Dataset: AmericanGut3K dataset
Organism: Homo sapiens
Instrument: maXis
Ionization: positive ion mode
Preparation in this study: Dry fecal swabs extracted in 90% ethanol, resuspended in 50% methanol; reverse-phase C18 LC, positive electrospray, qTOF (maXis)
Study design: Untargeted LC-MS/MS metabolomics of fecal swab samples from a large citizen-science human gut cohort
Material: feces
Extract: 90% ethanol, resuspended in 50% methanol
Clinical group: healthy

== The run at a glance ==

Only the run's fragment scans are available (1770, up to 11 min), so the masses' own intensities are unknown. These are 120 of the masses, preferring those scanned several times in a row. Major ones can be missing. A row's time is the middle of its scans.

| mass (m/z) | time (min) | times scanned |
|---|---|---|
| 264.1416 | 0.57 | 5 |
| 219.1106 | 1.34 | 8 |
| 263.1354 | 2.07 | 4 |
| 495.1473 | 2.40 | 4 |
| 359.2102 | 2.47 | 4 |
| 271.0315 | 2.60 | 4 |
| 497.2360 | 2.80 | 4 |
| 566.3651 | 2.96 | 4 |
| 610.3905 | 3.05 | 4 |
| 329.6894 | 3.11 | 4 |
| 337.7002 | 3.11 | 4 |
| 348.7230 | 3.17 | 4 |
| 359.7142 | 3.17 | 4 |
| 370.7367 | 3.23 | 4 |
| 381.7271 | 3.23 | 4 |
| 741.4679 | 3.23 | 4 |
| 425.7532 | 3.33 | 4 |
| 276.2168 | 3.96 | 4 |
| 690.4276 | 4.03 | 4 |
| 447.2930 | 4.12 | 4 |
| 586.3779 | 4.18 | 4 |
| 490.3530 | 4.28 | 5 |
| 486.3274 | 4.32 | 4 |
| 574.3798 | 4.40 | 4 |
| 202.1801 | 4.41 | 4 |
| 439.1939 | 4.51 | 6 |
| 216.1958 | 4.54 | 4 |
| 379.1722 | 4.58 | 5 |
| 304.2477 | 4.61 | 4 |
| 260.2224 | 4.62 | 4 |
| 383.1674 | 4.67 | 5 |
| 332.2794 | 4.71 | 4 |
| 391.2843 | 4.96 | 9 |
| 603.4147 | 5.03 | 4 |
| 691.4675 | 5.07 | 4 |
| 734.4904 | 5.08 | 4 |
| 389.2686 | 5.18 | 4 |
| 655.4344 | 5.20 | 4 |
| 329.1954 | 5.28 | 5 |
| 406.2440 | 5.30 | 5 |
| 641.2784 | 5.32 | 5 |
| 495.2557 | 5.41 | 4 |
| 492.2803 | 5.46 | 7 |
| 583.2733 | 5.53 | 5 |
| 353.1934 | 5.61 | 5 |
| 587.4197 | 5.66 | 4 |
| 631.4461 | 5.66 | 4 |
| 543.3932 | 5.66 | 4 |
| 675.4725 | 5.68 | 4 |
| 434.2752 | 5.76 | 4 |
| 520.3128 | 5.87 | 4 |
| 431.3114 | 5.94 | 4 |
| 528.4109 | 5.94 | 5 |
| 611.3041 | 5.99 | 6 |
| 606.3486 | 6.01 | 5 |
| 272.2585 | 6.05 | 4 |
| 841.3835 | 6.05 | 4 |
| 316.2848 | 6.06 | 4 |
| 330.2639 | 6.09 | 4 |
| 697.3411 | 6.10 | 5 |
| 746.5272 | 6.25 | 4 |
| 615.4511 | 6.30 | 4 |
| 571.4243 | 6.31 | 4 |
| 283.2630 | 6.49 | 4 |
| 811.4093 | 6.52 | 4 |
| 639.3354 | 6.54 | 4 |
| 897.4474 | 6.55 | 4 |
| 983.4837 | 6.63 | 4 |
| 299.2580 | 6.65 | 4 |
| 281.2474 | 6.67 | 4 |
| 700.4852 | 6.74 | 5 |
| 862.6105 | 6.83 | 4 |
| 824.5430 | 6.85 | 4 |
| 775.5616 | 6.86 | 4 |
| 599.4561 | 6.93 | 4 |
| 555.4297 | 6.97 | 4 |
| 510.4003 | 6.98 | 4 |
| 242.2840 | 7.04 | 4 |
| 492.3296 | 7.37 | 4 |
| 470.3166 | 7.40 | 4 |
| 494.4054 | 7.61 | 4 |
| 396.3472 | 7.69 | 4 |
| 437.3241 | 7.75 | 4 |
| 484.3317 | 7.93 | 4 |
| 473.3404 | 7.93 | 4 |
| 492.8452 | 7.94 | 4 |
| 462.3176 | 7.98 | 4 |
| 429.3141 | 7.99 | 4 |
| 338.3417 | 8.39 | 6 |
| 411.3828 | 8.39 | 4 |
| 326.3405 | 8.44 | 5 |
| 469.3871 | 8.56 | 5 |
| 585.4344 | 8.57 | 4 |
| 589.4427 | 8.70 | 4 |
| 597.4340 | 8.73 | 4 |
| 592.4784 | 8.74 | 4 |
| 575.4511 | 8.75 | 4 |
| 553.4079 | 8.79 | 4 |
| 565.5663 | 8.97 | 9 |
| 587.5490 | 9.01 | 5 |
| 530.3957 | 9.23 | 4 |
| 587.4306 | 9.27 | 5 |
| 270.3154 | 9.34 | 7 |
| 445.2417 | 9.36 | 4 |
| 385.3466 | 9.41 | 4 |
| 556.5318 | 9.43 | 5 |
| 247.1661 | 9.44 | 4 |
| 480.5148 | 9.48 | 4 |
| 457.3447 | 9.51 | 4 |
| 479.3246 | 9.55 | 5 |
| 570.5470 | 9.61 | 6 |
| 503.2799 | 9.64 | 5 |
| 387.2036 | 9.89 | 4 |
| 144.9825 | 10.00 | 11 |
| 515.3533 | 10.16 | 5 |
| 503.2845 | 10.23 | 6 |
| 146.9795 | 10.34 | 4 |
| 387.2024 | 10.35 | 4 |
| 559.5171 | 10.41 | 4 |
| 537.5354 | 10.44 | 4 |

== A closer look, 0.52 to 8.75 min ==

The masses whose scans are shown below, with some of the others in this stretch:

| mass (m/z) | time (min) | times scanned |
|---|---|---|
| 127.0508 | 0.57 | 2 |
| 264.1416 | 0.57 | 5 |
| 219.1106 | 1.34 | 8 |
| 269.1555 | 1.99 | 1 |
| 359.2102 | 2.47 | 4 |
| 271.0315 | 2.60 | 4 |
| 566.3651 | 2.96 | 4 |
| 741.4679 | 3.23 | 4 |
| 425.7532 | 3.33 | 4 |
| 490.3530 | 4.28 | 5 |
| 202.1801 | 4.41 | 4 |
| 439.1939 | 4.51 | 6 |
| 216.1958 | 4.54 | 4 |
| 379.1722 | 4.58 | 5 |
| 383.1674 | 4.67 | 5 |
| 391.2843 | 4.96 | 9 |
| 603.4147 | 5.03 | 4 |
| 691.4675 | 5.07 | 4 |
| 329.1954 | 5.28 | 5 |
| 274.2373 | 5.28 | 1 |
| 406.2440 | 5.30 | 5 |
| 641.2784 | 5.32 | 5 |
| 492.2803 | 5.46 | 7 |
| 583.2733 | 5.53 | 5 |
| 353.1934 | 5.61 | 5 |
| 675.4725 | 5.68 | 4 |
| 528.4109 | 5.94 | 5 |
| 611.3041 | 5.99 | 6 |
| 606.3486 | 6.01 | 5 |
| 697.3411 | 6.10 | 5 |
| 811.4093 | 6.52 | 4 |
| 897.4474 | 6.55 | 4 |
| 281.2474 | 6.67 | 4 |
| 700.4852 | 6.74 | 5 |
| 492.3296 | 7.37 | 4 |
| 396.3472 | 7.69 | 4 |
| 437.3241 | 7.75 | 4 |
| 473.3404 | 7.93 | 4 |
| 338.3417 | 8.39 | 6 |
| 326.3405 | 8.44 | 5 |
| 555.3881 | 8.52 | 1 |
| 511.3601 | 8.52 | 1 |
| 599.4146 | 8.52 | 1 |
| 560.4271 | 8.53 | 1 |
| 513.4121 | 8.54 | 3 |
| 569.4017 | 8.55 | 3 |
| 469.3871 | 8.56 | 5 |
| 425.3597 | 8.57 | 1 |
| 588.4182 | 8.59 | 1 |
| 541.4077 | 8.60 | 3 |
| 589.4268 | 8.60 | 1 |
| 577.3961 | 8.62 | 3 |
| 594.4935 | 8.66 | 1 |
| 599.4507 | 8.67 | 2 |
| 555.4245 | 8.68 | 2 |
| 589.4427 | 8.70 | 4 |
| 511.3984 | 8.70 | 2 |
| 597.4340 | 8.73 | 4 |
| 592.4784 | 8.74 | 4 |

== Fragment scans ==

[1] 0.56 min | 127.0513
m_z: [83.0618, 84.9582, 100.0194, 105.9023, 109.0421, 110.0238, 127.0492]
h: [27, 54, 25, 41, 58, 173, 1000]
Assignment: Losses from the precursor: NH3 to 110.0238, CO2 to 83.0618. Low-mass fragments fit 110.0238 C5H4NO2+.

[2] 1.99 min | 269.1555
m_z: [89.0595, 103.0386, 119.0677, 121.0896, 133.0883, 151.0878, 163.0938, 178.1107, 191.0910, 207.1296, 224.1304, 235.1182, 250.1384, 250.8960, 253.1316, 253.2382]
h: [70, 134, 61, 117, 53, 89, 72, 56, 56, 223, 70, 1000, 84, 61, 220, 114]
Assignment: Low-mass fragments fit 89.0595 C4H9O2+.

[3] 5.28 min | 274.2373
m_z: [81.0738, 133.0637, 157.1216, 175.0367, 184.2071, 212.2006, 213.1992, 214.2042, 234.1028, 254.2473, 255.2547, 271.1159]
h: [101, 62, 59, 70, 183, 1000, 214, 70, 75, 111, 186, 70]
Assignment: Best ion formula, uncertain: C15H32NO3+. This scan alone may not settle the call.
Annotated peaks: 212.2006 C13H26NO+ loss of C2H6O2 | 157.1216 C9H17O2+
Structure candidates for C15H31NO3 [M+H]+, most likely first: 0.28 N-[2-(2-hydroxyethoxy)ethyl]undecanamide, CCCCCCCCCCC(=O)NCCOCCO | 0.06 N-[3-(2-hydroxyethoxy)propyl]decanamide, CCCCCCCCCC(=O)NCCCOCCO | 0.66 none of these

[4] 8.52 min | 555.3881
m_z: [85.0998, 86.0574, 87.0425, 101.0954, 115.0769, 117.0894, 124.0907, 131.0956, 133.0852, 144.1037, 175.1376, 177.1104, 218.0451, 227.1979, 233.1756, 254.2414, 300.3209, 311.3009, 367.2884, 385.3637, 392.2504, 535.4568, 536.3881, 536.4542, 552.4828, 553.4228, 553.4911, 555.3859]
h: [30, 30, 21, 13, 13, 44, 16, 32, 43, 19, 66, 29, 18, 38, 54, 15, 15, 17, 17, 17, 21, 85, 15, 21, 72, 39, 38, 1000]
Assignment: The ion is C29H56NaO8+. This ion alone may not settle the call.

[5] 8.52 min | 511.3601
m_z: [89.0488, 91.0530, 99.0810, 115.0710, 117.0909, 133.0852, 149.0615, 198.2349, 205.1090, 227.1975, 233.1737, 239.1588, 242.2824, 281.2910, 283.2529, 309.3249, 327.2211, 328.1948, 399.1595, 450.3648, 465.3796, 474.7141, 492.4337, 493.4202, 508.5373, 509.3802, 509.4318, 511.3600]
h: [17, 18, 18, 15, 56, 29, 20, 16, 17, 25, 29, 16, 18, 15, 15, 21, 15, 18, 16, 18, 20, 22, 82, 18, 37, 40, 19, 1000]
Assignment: The ion is C27H52NaO7+. This ion alone may not settle the call.

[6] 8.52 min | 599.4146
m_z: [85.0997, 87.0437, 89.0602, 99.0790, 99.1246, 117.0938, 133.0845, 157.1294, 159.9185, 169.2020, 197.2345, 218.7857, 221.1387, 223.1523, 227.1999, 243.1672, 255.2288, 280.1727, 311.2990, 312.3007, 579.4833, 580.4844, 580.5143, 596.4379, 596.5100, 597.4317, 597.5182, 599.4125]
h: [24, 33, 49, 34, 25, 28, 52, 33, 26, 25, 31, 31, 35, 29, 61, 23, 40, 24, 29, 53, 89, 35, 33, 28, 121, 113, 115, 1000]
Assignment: Best ion formula, uncertain: C33H59O9+. This scan alone may not settle the call.

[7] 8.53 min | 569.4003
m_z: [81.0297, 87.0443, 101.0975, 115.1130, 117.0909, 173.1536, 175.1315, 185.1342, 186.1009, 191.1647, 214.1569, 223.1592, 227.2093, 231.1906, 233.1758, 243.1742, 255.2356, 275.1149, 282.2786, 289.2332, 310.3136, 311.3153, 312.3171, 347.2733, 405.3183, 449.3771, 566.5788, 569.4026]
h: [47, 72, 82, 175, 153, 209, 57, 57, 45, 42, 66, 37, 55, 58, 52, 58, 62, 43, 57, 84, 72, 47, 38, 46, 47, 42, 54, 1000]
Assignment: Best ion formula, uncertain: C30H58NaO8+. This scan alone may not settle the call.

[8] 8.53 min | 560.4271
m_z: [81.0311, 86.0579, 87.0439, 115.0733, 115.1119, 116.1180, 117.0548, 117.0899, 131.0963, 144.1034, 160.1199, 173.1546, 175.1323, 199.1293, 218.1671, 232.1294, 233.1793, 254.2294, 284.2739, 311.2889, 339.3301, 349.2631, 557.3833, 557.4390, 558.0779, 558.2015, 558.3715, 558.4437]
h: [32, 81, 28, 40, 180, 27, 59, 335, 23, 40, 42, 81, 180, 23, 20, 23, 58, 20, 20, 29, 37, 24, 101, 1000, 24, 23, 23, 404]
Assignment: Low-mass fragments fit 117.0548 C5H9O3+, 115.1119 C7H15O+.

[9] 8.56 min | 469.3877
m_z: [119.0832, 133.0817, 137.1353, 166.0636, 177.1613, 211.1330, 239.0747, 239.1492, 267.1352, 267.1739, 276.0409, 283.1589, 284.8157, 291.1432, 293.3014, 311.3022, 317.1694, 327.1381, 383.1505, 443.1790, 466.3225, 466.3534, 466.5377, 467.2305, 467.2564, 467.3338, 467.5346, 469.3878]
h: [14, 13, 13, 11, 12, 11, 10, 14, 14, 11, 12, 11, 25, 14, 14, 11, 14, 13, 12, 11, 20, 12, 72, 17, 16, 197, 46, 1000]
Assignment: Best ion formula, uncertain: C26H54NaO5+. This ion alone may not settle the call.

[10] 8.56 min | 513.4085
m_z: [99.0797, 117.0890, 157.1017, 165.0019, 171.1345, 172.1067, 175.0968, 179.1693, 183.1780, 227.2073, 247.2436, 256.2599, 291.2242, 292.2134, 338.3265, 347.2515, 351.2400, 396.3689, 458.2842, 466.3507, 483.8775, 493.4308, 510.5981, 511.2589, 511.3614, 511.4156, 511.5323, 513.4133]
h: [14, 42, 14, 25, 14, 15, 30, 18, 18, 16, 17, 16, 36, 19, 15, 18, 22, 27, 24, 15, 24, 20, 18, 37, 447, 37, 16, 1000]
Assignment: Best ion formula, uncertain: C28H58NaO6+. This ion alone may not settle the call.

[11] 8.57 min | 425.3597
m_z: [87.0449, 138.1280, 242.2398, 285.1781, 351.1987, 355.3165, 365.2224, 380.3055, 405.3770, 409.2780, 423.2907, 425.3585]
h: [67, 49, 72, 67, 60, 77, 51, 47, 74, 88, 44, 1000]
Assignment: Best ion formula, uncertain: C26H49O4+. This scan alone may not settle the call.

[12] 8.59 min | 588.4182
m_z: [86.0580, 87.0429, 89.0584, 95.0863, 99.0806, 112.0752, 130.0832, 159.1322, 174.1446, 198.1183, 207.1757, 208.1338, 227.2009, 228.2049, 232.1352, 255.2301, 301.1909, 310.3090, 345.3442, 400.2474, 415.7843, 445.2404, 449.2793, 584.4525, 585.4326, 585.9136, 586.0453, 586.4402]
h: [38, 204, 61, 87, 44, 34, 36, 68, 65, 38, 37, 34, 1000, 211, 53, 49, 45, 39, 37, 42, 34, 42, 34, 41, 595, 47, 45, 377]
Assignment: Low-mass fragments fit 95.0863 C7H11+, 87.0429 C4H7O2+.

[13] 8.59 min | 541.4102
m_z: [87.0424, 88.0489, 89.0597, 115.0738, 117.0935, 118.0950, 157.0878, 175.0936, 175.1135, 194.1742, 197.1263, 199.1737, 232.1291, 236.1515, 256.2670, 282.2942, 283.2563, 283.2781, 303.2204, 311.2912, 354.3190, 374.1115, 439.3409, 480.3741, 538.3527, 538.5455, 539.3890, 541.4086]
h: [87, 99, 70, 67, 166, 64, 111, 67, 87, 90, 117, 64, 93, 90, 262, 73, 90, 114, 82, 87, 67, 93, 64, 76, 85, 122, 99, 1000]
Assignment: Low-mass fragments fit 89.0597 C4H9O2+.

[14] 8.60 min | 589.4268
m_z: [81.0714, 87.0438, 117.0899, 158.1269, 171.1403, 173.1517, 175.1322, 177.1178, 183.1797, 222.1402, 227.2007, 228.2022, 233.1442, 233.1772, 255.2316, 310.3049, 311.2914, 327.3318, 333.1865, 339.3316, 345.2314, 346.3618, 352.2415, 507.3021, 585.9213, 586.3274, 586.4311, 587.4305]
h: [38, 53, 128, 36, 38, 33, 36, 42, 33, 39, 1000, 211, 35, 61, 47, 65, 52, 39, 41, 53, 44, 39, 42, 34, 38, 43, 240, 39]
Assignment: [M+Na]+ of C30H62O9; a weak lead is CCCCCCCCCCCCCCOCCOCCOCCOCCOCCOCCOCCOCCO or something close to it. This ion alone may not settle the call.
Annotated peaks: 333.1865 C14H30NaO7+ | 255.2316 C16H31O2+ | 227.2007 C14H27O2+ | 117.0899 C6H13O2+ | 87.0438 C4H7O2+

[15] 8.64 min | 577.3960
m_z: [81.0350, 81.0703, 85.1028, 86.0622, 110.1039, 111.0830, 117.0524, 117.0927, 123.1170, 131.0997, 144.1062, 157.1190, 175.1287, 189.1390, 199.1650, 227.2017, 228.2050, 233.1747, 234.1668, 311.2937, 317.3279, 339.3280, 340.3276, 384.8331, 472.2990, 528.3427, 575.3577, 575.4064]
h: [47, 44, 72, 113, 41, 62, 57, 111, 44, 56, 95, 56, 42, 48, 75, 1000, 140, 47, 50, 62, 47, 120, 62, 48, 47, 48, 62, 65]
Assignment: Best ion formula, uncertain: C30H57O10+. This scan alone may not settle the call.

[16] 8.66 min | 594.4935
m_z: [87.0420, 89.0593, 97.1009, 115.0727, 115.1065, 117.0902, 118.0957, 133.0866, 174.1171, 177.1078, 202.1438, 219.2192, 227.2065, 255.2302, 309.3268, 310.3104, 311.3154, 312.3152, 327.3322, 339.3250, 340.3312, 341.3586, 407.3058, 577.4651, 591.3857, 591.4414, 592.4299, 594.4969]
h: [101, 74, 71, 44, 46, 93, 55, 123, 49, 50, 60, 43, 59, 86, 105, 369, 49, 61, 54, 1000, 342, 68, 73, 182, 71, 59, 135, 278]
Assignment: Best ion formula, uncertain: C32H68NO8+. This ion alone may not settle the call.

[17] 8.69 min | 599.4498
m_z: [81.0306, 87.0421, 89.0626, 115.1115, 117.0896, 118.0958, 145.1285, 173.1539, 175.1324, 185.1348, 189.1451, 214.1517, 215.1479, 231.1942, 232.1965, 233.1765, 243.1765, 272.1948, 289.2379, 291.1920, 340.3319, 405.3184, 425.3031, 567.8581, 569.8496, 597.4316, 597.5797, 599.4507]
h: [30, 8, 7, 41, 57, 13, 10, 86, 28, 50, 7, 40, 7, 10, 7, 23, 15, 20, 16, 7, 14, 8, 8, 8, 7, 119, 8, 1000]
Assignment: Best ion formula, uncertain: C32H64NaO8+. This scan alone may not settle the call.

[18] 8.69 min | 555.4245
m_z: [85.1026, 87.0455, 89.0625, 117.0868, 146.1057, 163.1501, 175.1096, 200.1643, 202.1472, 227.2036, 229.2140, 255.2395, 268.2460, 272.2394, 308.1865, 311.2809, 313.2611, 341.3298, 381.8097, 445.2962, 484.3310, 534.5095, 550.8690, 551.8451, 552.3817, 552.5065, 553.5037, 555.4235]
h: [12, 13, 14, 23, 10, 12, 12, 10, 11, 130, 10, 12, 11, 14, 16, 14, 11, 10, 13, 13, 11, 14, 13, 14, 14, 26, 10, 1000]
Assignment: The ion is C30H60NaO7+. This scan alone may not settle the call.

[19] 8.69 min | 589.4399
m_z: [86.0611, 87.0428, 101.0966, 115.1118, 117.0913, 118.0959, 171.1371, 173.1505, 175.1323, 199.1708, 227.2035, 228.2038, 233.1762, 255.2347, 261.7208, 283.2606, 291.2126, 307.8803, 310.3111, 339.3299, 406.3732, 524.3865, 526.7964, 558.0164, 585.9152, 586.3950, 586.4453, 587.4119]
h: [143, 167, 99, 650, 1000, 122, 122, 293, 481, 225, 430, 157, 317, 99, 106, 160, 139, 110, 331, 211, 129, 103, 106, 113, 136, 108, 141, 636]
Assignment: Low-mass fragments fit 117.0913 C6H13O2+, 115.1118 C7H15O+, 101.0966 C6H13O+.

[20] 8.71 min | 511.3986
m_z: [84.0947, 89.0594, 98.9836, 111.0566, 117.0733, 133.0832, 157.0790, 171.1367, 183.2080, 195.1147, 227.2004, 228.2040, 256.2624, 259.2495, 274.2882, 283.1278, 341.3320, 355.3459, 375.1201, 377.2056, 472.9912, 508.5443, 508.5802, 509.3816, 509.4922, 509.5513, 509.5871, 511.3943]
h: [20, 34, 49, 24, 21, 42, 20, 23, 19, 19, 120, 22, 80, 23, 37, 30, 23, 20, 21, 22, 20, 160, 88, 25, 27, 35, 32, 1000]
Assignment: Best ion formula, uncertain: C28H56NaO6+. This scan alone may not settle the call.

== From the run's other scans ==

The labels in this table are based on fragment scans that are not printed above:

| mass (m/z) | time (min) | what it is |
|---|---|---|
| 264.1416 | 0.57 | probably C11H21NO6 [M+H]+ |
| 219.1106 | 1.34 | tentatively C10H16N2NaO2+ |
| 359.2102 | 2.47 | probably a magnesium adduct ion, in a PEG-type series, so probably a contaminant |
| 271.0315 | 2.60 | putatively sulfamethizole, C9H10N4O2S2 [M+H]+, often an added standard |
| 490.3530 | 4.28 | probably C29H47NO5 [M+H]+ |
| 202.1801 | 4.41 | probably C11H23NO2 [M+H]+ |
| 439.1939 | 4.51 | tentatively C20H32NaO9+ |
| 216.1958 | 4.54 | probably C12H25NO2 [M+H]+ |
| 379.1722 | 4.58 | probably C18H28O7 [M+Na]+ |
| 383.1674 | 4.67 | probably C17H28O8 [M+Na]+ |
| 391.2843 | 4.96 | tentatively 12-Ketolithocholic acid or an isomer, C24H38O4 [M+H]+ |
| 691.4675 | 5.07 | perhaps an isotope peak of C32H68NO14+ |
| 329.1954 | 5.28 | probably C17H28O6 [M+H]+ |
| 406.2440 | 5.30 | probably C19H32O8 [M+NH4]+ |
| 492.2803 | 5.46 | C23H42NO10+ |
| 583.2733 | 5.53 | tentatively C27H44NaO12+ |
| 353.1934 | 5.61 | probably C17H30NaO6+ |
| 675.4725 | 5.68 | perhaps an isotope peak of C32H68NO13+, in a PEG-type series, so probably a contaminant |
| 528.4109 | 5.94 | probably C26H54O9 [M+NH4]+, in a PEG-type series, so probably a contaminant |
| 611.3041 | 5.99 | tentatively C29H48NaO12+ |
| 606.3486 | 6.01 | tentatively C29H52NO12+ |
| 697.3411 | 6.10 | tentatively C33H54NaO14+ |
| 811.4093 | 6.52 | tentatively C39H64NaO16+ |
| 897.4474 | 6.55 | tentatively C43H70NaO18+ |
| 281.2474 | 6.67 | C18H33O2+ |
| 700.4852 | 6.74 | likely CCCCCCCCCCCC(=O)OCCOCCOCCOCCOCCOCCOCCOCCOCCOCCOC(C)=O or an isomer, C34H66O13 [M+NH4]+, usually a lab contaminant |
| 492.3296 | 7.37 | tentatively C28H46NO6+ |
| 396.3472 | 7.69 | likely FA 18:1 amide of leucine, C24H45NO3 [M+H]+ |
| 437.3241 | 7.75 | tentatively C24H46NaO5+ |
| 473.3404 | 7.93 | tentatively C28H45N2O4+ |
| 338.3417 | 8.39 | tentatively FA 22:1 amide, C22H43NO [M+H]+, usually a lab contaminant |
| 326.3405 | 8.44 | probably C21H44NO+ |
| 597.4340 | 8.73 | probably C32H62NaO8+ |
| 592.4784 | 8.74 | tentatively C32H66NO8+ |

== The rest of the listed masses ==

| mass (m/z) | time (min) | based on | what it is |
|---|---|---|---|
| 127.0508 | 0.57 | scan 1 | unlabelled |
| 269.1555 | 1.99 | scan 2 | unlabelled |
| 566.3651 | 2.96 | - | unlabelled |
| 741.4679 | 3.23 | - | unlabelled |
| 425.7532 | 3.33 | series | likely a PEG-type polymer or detergent, one of a series 44.026 Da apart in neutral mass |
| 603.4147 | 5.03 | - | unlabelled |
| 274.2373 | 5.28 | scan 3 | tentatively C15H32NO3+ |
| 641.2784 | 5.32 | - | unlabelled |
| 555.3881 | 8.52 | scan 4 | probably C29H56NaO8+ |
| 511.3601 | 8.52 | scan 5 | probably C27H52NaO7+ |
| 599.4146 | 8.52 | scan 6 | tentatively C33H59O9+ |
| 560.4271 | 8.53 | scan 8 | unlabelled |
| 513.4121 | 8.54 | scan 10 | tentatively C28H58NaO6+ |
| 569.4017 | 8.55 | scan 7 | tentatively C30H58NaO8+ |
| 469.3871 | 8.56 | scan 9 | tentatively C26H54NaO5+ |
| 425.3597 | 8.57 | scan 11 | tentatively C26H49O4+ |
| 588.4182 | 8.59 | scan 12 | unlabelled |
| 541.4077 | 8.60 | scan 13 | unlabelled |
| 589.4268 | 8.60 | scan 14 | tentatively CCCCCCCCCCCCCCOCCOCCOCCOCCOCCOCCOCCOCCO or an isomer, C30H62O9 [M+Na]+, usually a lab contaminant |
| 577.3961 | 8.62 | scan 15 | tentatively C30H57O10+ |
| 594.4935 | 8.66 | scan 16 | tentatively C32H68NO8+ |
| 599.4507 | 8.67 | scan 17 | tentatively C32H64NaO8+ |
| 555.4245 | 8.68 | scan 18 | probably C30H60NaO7+ |
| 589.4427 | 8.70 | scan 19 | unlabelled |
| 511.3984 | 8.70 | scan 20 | tentatively C28H56NaO6+ |